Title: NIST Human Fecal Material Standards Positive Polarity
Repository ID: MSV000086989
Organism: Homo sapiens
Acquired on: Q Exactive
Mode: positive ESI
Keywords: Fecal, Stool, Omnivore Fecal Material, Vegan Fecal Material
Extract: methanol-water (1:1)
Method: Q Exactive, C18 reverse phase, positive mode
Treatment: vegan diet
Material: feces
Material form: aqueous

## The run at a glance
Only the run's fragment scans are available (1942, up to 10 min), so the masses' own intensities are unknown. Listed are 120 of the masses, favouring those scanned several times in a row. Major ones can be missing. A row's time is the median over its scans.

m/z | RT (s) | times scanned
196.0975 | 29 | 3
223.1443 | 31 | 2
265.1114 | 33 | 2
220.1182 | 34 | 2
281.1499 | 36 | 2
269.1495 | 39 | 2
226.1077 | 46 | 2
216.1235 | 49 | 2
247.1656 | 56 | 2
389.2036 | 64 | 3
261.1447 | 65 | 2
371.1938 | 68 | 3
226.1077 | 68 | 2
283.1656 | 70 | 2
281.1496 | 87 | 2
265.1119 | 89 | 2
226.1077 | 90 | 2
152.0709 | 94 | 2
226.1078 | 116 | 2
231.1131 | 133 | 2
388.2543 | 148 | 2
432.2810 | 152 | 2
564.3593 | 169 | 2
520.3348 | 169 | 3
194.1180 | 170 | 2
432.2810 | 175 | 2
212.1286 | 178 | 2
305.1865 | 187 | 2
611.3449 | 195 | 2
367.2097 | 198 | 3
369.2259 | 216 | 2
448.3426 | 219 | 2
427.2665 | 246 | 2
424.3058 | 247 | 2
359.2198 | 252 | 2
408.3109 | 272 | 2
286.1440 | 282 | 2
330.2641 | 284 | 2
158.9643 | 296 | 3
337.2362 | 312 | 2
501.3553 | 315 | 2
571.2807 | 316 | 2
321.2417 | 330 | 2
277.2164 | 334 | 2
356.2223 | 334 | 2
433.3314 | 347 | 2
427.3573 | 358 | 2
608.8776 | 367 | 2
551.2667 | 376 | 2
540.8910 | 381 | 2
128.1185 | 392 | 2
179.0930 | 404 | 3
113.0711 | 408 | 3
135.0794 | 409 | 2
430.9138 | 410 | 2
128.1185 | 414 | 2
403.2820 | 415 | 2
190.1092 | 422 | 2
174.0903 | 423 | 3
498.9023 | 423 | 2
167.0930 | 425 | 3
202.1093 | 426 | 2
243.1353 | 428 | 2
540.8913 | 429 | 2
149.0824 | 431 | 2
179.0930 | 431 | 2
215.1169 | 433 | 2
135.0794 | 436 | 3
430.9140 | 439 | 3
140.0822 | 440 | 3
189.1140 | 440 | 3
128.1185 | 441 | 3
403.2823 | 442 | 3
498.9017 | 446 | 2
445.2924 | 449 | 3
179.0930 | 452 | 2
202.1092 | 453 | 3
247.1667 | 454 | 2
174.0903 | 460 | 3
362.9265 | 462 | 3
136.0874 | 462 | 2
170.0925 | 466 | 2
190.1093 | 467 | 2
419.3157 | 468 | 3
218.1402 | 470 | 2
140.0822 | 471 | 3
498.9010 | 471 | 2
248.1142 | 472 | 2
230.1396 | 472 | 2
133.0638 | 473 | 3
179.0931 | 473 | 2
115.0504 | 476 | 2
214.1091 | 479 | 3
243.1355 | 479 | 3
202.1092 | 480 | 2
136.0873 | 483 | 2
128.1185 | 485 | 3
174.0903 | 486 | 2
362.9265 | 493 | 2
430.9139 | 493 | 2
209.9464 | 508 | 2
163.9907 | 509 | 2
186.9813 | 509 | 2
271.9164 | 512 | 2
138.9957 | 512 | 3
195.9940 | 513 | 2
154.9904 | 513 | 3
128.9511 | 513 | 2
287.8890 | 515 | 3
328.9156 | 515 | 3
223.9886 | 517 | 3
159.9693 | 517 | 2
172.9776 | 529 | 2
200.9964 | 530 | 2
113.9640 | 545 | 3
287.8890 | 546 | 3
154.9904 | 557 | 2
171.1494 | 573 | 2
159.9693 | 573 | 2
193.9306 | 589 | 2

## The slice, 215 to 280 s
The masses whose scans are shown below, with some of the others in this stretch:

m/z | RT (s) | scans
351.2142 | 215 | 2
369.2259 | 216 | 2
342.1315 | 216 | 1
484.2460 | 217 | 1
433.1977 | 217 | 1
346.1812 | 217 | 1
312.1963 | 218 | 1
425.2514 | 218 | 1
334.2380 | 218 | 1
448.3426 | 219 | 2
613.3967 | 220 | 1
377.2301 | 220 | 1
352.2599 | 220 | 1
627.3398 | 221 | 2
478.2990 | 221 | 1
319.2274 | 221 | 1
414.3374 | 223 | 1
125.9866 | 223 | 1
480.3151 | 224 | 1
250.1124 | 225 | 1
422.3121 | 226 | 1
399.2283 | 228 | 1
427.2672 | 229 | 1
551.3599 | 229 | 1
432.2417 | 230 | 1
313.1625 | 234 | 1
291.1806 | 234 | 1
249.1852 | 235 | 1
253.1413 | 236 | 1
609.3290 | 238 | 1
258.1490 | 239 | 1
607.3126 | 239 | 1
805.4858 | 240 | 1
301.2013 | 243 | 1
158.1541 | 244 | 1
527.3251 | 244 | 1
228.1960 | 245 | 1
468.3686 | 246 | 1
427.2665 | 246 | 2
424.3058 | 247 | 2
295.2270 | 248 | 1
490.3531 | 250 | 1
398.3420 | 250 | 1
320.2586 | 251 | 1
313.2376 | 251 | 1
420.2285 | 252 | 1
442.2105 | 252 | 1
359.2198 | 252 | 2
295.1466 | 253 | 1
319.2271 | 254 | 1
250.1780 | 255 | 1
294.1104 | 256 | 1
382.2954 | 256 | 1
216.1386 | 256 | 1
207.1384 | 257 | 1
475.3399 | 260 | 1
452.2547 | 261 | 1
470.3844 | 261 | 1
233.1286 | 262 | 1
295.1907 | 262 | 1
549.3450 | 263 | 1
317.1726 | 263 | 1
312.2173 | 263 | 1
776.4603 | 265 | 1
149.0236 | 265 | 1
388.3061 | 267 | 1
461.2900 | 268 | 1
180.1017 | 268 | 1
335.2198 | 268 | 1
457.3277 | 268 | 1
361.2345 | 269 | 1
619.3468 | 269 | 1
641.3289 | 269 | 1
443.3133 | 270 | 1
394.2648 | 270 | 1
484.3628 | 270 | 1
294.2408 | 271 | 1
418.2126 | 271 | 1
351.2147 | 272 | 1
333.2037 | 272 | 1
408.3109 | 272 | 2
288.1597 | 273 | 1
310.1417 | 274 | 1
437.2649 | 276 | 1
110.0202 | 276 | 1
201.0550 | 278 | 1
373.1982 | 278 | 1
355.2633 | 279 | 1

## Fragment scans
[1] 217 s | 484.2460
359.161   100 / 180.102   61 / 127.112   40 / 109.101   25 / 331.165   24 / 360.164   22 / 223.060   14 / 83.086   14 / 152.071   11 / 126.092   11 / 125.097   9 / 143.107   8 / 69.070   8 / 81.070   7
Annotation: Fragments with one fitting formula: 152.071 C8H10NO2+, 143.107 C8H15O2+, 127.112 C8H15O+, 126.092 C7H12NO+, 125.097 C8H13O+, 109.101 C8H13+, 83.086 C6H11+, 81.070 C6H9+, 69.070 C5H9+. Formula: undetermined. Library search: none.

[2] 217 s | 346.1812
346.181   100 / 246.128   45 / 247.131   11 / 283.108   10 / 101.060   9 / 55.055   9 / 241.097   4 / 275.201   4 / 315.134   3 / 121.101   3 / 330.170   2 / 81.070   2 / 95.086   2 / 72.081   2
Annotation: Fragments with one fitting formula: 121.101 C9H13+, 101.060 C5H9O2+, 81.070 C6H9+, 55.055 C4H7+. Tentative formulas, best first: C23H24NO2+, score 0.15. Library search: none.

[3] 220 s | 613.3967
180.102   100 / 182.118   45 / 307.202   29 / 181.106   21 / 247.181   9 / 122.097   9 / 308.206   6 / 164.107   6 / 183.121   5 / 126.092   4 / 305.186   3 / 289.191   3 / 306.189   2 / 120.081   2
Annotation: Fragments with one fitting formula: 164.107 C10H14NO+, 122.097 C8H12N+. Tentative formulas, best first: C34H53N4O6+, score 0.16. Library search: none.

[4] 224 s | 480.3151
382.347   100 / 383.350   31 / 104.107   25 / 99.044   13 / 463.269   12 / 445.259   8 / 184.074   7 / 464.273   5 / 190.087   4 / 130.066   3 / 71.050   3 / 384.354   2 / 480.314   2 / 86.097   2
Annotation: Fragments with one fitting formula: 104.107 C5H14NO+, 99.044 C5H7O2+. Formula: undetermined. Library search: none.

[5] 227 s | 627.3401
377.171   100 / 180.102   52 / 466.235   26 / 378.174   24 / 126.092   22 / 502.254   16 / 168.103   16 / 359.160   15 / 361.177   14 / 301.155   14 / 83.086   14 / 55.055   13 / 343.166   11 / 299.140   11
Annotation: Ion C33H47N4O8+, likely [M+H]+ of C33H46N4O8; structure open. (p = 0.94). Class: Tetrapyrroles and derivatives.
Peak assignments:
  m/z 502.254 C26H36N3O7+
  m/z 466.235 C26H32N3O5+
  m/z 377.171 C19H25N2O6+
  m/z 361.177 C19H25N2O5+
  m/z 359.160 C19H23N2O5+
  m/z 343.166 C19H23N2O4+
  m/z 301.155 C17H21N2O3+
  m/z 299.140 C17H19N2O3+
  m/z 180.102 C10H14NO2+
  m/z 168.103 C9H14NO2+
  m/z 126.092 C7H12NO+
  m/z 83.086 C6H11+
  m/z 55.055 C4H7+

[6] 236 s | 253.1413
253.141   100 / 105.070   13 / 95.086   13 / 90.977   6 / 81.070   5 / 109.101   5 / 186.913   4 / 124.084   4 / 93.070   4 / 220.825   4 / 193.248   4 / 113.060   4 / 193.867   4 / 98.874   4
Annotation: Best ion formula, uncertain: C12H22NaO4+. The call may need more than this one scan. (p = 0.65).
Peak assignments:
  m/z 253.141 C12H22NaO4+ (precursor)
  m/z 113.060 C6H9O2+
  m/z 109.101 C8H13+
  m/z 105.070 C8H9+
  m/z 95.086 C7H11+
  m/z 93.070 C7H9+
  m/z 81.070 C6H9+

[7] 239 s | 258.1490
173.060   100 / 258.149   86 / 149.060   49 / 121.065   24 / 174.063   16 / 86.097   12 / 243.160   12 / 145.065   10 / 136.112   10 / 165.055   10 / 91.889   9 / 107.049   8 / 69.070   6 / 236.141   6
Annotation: Tentatively Coumaperine, O=C(C=CC=Cc1ccc(O)cc1)N1CCCCC1 (C16H19NO2, [M+H]+). (p = 0.62). Class: Piperidines.
Candidates for C16H19NO2 [M+H]+, with the chance of each:
  Coumaperine, O=C(C=CC=Cc1ccc(O)cc1)N1CCCCC1, p=0.62
  not listed, p=0.38
Peak assignments:
  m/z 258.149 C16H20NO2+ (precursor)
  m/z 173.060 C11H9O2+
  m/z 149.060 C9H9O2+
  m/z 145.065 C10H9O+
  m/z 136.112 C9H14N+
  m/z 121.065 C8H9O+
  m/z 107.049 C7H7O+
  m/z 86.097 C5H12N+
  m/z 69.070 C5H9+

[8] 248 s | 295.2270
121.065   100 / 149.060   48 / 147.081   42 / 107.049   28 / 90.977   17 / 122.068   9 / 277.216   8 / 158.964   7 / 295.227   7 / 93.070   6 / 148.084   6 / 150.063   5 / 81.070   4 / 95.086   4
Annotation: The ion is C18H31O3+. (p = 1.00).
Peak assignments:
  m/z 295.227 C18H31O3+ (precursor)
  m/z 277.216 C18H29O2+
  m/z 149.060 C9H9O2+
  m/z 147.081 C10H11O+
  m/z 121.065 C8H9O+
  m/z 107.049 C7H7O+
  m/z 93.070 C7H9+
  m/z 81.070 C6H9+

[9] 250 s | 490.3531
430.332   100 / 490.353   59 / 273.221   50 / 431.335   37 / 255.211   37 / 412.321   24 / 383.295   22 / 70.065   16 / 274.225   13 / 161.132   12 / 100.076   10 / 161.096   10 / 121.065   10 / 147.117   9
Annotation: Ion C29H48NO5+, likely [M+H]+ of C29H47NO5; structure open. (p = 0.93). Class: Steroids and steroid derivatives.
Candidates for C29H47NO5 [M+H]+, with the chance of each:
  CC(=O)OC1CC(CO)CNC12OC1CC3C4CCC5CC(O)CCC5(C)C4CCC3(C)C1C2C (in silico), p=0.15
  CC(=O)OC1CCC2(C)C(CCC3C2CCC2(C)C3CC3OC4(NCC(CO)CC4O)C(C)C32)C1 (in silico), p=0.03
  not listed, p=0.82
Peak assignments:
  m/z 490.353 C29H48NO5+ (precursor)
  m/z 430.332 C27H44NO3+
  m/z 412.321 C27H42NO2+
  m/z 383.295 C26H39O2+
  m/z 273.221 C19H29O+
  m/z 255.211 C19H27+
  m/z 161.132 C12H17+
  m/z 161.096 C11H13O+
  m/z 147.117 C11H15+
  m/z 121.065 C8H9O+
  m/z 100.076 C5H10NO+
  m/z 70.065 C4H8N+

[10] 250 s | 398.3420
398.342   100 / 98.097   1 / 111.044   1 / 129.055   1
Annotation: The ion is C27H44NO+. A better scan would help confirm this.

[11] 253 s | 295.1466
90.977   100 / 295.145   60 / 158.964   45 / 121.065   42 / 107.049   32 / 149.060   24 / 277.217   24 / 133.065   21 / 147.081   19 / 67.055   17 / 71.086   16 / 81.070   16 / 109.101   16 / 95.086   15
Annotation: Fragments with one fitting formula: 121.065 C8H9O+, 109.101 C8H13+, 107.049 C7H7O+, 95.086 C7H11+, 81.070 C6H9+, 71.086 C5H11+, 67.055 C5H7+. Formula: undetermined. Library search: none.

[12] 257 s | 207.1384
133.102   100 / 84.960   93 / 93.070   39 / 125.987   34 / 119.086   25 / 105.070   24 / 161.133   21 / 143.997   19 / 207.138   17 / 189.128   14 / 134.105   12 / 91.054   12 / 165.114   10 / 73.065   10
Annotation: The ion is C13H19O2+. A better scan would help confirm this. (p = 0.98).
Peak assignments:
  m/z 207.138 C13H19O2+ (precursor)
  m/z 189.128 C13H17O+
  m/z 161.133 C12H17+
  m/z 133.102 C10H13+
  m/z 119.086 C9H11+
  m/z 105.070 C8H9+
  m/z 93.070 C7H9+
  m/z 91.054 C7H7+
  m/z 73.065 C4H9O+

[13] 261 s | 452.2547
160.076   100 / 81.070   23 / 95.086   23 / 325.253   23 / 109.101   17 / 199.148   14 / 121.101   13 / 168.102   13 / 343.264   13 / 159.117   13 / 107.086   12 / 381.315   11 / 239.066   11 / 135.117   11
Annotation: Best ion formula, uncertain: C26H34N3O4+. A better scan would help confirm this. (p = 0.80).
Peak assignments:
  m/z 325.253 C23H33O+
  m/z 199.148 C15H19+
  m/z 168.102 C9H14NO2+
  m/z 160.076 C10H10NO+
  m/z 159.117 C12H15+
  m/z 135.117 C10H15+
  m/z 121.101 C9H13+
  m/z 109.101 C8H13+
  m/z 107.086 C8H11+
  m/z 95.086 C7H11+
  m/z 81.070 C6H9+

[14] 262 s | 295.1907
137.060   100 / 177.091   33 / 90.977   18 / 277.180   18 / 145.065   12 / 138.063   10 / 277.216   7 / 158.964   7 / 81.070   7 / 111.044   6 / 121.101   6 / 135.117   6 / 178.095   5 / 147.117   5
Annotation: C17H26O4, [M+H]+: 6-Gingerol or an isomer (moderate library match). C(CCC)CC(O)CC(=O)CCc1ccc(O)c(OC)c1. Compound class: Benzenoids > Phenols.
Peak assignments:
  m/z 177.091 C11H13O2+
  m/z 145.065 C10H9O+
  m/z 137.060 C8H9O2+
  m/z 81.070 C6H9+

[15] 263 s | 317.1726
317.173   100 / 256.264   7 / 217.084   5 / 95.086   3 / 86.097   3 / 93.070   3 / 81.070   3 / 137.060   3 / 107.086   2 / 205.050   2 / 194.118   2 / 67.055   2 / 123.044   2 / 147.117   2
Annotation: Appears at about the same time as scan 14, and together they fit one molecule, C17H26O4, as [M+H]+ there and [M+Na]+ here. From this scan alone: Fragments with one fitting formula: 147.117 C11H15+, 137.060 C8H9O2+, 123.044 C7H7O2+, 107.086 C8H11+, 95.086 C7H11+, 93.070 C7H9+, 86.097 C5H12N+, 81.070 C6H9+, 67.055 C5H7+. Formula: undetermined. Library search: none.

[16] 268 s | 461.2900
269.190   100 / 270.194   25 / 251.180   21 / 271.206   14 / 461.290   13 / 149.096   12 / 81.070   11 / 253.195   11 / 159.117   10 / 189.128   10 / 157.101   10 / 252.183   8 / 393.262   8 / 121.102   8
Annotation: Ion C27H41O6+, likely [M+H]+ of C27H40O6; structure open. (p = 0.72). Class: Steroids and steroid derivatives.
Peak assignments:
  m/z 461.290 C27H41O6+ (precursor)
  m/z 271.206 C19H27O+
  m/z 269.190 C19H25O+
  m/z 253.195 C19H25+
  m/z 251.180 C19H23+
  m/z 189.128 C13H17O+
  m/z 159.117 C12H15+
  m/z 157.101 C12H13+
  m/z 149.096 C10H13O+
  m/z 121.102 C9H13+
  m/z 81.070 C6H9+

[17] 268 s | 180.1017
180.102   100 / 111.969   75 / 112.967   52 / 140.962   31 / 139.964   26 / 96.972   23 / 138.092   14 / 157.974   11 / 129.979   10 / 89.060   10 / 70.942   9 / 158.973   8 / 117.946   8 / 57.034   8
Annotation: Ion C10H14NO2+, likely [M+H]+ of C10H13NO2; structure open. Some main peaks are unassigned, so the spectrum may be mixed.

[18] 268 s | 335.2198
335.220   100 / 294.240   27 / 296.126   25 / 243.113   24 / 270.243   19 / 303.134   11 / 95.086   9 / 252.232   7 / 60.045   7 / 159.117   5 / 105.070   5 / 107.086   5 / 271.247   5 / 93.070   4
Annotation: The ion is C18H32NaO4+. A better scan would help confirm this. Some main peaks are unassigned, so the spectrum may be mixed.

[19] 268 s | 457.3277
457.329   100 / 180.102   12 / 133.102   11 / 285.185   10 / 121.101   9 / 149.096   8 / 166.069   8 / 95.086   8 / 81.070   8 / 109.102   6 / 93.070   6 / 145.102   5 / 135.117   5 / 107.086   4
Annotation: Fragments with one fitting formula: 149.096 C10H13O+, 145.102 C11H13+, 135.117 C10H15+, 133.102 C10H13+, 121.101 C9H13+, 109.102 C8H13+, 107.086 C8H11+, 95.086 C7H11+, 93.070 C7H9+, 81.070 C6H9+. Tentative formulas, best first: C24H45N2O6+, score 0.28. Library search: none.

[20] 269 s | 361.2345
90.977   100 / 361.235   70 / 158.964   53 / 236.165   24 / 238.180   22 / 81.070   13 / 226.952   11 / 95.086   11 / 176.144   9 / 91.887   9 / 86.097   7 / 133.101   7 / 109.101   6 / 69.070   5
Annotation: The ion is C20H34NaO4+. A better scan would help confirm this. Some main peaks are unassigned, so the spectrum may be mixed.

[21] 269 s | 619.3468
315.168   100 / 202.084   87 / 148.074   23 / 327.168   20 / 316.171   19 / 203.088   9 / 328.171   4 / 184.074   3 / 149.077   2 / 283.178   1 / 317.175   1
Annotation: Likely Stercobilinogen, CCC1C(=O)NC(Cc2[nH]c(Cc3[nH]c(CC4NC(=O)C(C)C4CC)c(C)c3CCC(=O)O)c(CCC(=O)O)c2C)C1C (C33H48N4O6, [M+Na]+). (p = 0.77).
Candidates for C33H48N4O6 [M+Na]+, with the chance of each:
  Stercobilinogen, CCC1C(=O)NC(Cc2[nH]c(Cc3[nH]c(CC4NC(=O)C(C)C4CC)c(C)c3CCC(=O)O)c(CCC(=O)O)c2C)C1C, p=0.77
  not listed, p=0.23
Peak assignments:
  m/z 202.084 C10H13NNaO2+
  m/z 148.074 C7H11NNaO+

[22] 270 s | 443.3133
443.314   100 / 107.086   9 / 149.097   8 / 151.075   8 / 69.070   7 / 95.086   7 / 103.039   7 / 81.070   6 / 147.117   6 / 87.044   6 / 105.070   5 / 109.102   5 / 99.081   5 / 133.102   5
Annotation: Best ion formula, uncertain: C26H44NaO4+. (p = 0.66).
Candidates for C26H44O4 [M+Na]+, with the chance of each:
  Obeticholic acid, CCC1C(O)C2C3CCC(C(C)CCC(=O)O)C3(C)CCC2C2(C)CCC(O)CC12, p=0.15
  not listed, p=0.85
Peak assignments:
  m/z 443.314 C26H44NaO4+ (precursor)
  m/z 151.075 C9H11O2+
  m/z 149.097 C10H13O+
  m/z 147.117 C11H15+
  m/z 133.102 C10H13+
  m/z 109.102 C8H13+
  m/z 107.086 C8H11+
  m/z 105.070 C8H9+
  m/z 103.039 C4H7O3+
  m/z 99.081 C6H11O+
  m/z 95.086 C7H11+
  m/z 87.044 C4H7O2+
  m/z 81.070 C6H9+
  m/z 69.070 C5H9+

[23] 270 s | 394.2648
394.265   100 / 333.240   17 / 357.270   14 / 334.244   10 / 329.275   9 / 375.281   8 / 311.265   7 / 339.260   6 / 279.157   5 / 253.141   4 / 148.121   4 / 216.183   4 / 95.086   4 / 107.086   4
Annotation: Precursor loses C2H4O2 to 334.244. Fragments with one fitting formula: 107.086 C8H11+, 95.086 C7H11+. Formula: undetermined. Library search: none.

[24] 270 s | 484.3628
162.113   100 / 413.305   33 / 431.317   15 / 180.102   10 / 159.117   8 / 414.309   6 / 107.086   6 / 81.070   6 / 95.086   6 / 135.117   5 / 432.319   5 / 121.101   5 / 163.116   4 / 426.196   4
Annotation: Best ion formula, uncertain: C27H50NO6+. (p = 0.83). Class: Steroids and steroid derivatives.
Peak assignments:
  m/z 431.317 C27H43O4+
  m/z 413.305 C27H41O3+
  m/z 180.102 C10H14NO2+
  m/z 162.113 C7H16NO3+
  m/z 159.117 C12H15+
  m/z 135.117 C10H15+
  m/z 121.101 C9H13+
  m/z 107.086 C8H11+
  m/z 95.086 C7H11+
  m/z 81.070 C6H9+

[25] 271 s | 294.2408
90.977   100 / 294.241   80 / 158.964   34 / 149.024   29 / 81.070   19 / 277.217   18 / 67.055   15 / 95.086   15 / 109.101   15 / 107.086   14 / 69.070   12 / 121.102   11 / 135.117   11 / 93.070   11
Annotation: Best ion formula, uncertain: C16H33NNaO2+. This ion alone may not settle the call.

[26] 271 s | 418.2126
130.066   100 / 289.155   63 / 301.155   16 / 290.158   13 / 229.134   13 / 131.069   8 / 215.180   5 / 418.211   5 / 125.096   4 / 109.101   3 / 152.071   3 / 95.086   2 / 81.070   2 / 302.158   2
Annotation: Ion C25H28N3O3+, likely [M+H]+ of C25H27N3O3; structure open. (p = 0.88).
Peak assignments:
  m/z 418.211 C25H28N3O3+ (precursor)
  m/z 301.155 C17H21N2O3+
  m/z 289.155 C16H21N2O3+
  m/z 229.134 C14H17N2O+
  m/z 215.180 C16H23+
  m/z 130.066 C9H8N+

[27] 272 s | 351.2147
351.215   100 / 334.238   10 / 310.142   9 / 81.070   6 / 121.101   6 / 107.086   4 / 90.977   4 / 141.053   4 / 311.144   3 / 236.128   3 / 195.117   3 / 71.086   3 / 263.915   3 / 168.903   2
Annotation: Best ion formula, uncertain: C18H32NaO5+. A better scan would help confirm this.

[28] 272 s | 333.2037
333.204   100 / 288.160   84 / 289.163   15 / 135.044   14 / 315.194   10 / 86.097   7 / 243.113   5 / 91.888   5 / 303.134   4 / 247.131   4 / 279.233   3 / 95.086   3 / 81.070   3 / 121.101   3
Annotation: Best ion formula, uncertain: C18H30NaO4+. A better scan would help confirm this.

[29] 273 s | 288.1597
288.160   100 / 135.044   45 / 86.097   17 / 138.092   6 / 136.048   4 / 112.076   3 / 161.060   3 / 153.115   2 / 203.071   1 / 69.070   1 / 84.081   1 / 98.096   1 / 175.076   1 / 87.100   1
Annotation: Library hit: Piperanine; C17H21NO3; [M+H]+; O=C(C=CCCc1ccc2c(c1)OCO2)N1CCCCC1.
Peak assignments:
  m/z 288.160 C17H22NO3+ (precursor)
  m/z 203.071 C12H11O3+ from *C(=O)C=CCCc1ccc2c(c1)OCO2
  m/z 175.076 C11H11O2+ from *C=CCCc1ccc2c(c1)OCO2
  m/z 161.060 C10H9O2+
  m/z 138.092 C8H12NO+ from *C=CC(=O)N1CCCCC1
  m/z 135.044 C8H7O2+ methylenedioxybenzyl or methoxybenzoyl
  m/z 112.076 C6H10NO+ from *C(=O)N1CCCCC1
  m/z 98.096 C6H12N+
  m/z 86.097 C5H12N+ from *N1CCCCC1
  m/z 84.081 C5H10N+ tetrahydropyridinium (piperidine type)
  m/z 69.070 C5H9+

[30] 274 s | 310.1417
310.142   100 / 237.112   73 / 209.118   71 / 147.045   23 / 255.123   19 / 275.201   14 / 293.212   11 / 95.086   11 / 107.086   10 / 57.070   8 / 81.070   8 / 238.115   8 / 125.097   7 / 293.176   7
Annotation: Appears at about the same time as scan 29, and together they fit one molecule, C17H21NO3, as [M+H]+ there and [M+Na]+ here. Likely Piperanine, O=C(C=CCCc1ccc2c(c1)OCO2)N1CCCCC1 (C17H21NO3, [M+Na]+). This ion alone may not settle the call. (p = 0.79).
Peak assignments:
  m/z 310.142 C17H21NNaO3+ (precursor)
  m/z 255.123 C14H18NNaO2+•
  m/z 237.112 C14H16NNaO+•
  m/z 209.118 C12H17O3+
  m/z 147.045 C9H7O2+
  m/z 125.097 C8H13O+
  m/z 107.086 C8H11+
  m/z 95.086 C7H11+
  m/z 81.070 C6H9+
  m/z 57.070 C4H9+

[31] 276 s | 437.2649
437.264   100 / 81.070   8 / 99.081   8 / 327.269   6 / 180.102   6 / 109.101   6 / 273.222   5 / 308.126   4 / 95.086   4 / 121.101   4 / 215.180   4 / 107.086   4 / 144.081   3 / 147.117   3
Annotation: Fragments with one fitting formula: 147.117 C11H15+, 144.081 C10H10N+, 121.101 C9H13+, 109.101 C8H13+, 107.086 C8H11+, 99.081 C6H11O+, 95.086 C7H11+, 81.070 C6H9+. Formula: undetermined. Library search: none.

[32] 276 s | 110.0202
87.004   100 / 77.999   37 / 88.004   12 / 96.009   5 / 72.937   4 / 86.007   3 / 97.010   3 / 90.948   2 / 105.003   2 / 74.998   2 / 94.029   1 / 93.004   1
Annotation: Likely inorganic or metal-containing ion. A better scan would help confirm this. (p = 0.89)

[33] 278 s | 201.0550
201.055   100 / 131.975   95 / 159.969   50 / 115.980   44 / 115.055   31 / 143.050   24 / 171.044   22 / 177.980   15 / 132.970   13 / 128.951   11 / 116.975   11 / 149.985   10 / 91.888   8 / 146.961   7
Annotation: The ion is C12H9O3+. A better scan would help confirm this. Some main peaks are unassigned, so the spectrum may be mixed.

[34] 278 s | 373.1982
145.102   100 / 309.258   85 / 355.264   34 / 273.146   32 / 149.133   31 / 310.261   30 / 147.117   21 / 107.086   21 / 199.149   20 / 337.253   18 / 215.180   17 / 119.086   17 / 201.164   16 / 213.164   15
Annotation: Fragments with one fitting formula: 149.133 C11H17+, 147.117 C11H15+, 145.102 C11H13+, 119.086 C9H11+, 107.086 C8H11+. Formula: undetermined. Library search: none.

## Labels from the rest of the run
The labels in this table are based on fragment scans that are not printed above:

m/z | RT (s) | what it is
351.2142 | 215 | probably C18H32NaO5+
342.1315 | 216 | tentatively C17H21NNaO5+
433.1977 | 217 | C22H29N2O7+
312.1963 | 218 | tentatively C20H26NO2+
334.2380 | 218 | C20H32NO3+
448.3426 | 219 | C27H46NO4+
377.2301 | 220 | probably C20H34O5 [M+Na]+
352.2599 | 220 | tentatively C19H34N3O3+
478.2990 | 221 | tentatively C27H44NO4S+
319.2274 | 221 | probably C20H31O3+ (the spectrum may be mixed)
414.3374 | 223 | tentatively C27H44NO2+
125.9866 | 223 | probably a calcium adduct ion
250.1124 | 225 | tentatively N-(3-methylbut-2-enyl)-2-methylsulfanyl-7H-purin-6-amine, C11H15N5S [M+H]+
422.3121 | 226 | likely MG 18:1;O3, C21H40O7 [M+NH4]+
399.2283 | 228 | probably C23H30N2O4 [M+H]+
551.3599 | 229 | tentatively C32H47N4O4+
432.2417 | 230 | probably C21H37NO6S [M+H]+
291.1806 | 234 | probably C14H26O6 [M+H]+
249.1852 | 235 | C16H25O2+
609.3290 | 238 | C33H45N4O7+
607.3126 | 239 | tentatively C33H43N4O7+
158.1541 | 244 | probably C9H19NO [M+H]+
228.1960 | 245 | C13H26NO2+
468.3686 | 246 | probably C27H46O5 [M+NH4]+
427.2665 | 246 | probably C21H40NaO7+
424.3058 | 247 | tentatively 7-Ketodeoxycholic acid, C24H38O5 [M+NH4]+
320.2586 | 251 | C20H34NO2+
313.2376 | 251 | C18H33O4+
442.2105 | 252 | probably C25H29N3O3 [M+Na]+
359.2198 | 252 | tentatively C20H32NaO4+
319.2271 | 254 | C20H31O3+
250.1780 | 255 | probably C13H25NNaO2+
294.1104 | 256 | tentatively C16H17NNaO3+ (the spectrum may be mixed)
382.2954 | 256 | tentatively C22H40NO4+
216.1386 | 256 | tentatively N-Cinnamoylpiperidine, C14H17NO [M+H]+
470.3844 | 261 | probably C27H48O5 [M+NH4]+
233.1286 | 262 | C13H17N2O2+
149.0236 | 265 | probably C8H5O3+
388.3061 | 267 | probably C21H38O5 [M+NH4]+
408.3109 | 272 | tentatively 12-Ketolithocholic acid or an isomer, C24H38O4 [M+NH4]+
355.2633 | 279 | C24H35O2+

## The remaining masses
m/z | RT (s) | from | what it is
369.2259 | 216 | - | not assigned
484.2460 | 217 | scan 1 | not assigned
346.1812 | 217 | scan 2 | not assigned
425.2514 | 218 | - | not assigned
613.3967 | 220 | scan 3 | not assigned
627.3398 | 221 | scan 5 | probably C33H46N4O8 [M+H]+
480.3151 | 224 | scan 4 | not assigned
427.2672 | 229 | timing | probably [M+Na]+ of the molecule that gives 422.3121 (likely MG 18:1;O3)
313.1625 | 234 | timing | probably [M+Na]+ of the molecule that gives 291.1806 (C14H26O6)
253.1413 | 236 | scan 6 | tentatively C12H22NaO4+
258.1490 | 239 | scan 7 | tentatively Coumaperine, C16H19NO2 [M+H]+
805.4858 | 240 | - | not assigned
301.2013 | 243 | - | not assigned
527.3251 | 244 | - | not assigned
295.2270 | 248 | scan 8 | C18H31O3+
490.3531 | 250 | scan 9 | probably C29H47NO5 [M+H]+
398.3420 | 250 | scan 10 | probably C27H44NO+
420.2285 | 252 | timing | probably [M+H]+ of the molecule that gives 442.2105 (C25H29N3O3)
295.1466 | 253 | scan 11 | not assigned
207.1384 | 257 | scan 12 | probably C13H19O2+
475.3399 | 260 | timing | probably [M+Na]+ of the molecule that gives 470.3844 (C27H48O5)
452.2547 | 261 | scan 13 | tentatively C26H34N3O4+
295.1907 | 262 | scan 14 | tentatively 6-Gingerol or an isomer, C17H26O4 [M+H]+
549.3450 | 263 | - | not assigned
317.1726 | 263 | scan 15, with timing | probably [M+Na]+ of the molecule that gives 295.1907 (tentatively 6-Gingerol or an isomer)
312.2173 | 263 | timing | probably [M+NH4]+ of the molecule that gives 295.1907 (tentatively 6-Gingerol or an isomer)
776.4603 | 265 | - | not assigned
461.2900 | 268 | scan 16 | probably C27H40O6 [M+H]+
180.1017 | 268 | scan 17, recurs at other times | probably C10H13NO2 [M+H]+ (the spectrum may be mixed) (perhaps background, or a peak's tail)
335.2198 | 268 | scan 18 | probably C18H32NaO4+ (the spectrum may be mixed)
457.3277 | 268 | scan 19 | not assigned
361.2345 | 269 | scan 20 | probably C20H34NaO4+ (the spectrum may be mixed)
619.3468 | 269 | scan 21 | likely Stercobilinogen, C33H48N4O6 [M+Na]+
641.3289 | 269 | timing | probably [M+2Na-H]+ of the molecule that gives 619.3468 (likely Stercobilinogen)
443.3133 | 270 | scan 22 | tentatively C26H44NaO4+
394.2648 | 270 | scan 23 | not assigned
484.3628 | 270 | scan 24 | tentatively C27H50NO6+
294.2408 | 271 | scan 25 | tentatively C16H33NNaO2+
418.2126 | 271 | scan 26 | probably C25H27N3O3 [M+H]+
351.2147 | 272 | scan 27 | tentatively C18H32NaO5+
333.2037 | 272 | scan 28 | tentatively C18H30NaO4+
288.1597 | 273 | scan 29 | putatively Piperanine, C17H21NO3 [M+H]+
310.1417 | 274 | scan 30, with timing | probably [M+Na]+ of the molecule that gives 288.1597 (putatively Piperanine)
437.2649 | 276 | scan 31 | not assigned
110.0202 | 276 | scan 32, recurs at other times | probably an inorganic or metal-containing ion (perhaps background, or a peak's tail)
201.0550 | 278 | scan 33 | probably C12H9O3+ (the spectrum may be mixed)
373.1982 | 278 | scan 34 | not assigned

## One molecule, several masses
- At 226 s, 2 masses probably come from one molecule, likely MG 18:1;O3 (C21H40O7): 422.3121 [M+NH4]+ and 427.2672 [M+Na]+.
- At 234 s, 2 masses probably come from one molecule, C14H26O6: 291.1806 [M+H]+ and 313.1625 [M+Na]+.
- At 252 s, 2 masses probably come from one molecule, C25H29N3O3: 442.2105 [M+Na]+ and 420.2285 [M+H]+.
- At 261 s, 2 masses probably come from one molecule, C27H48O5: 470.3844 [M+NH4]+ and 475.3399 [M+Na]+.
- At 262 s, 3 masses probably come from one molecule, tentatively 6-Gingerol or an isomer (C17H26O4): 295.1907 [M+H]+, 317.1726 [M+Na]+ and 312.2173 [M+NH4]+.
- At 269 s, 2 masses probably come from one molecule, likely Stercobilinogen (C33H48N4O6): 619.3468 [M+Na]+ and 641.3289 [M+2Na-H]+.
- At 273 s, 2 masses probably come from one molecule, putatively Piperanine (C17H21NO3): 288.1597 [M+H]+ and 310.1417 [M+Na]+.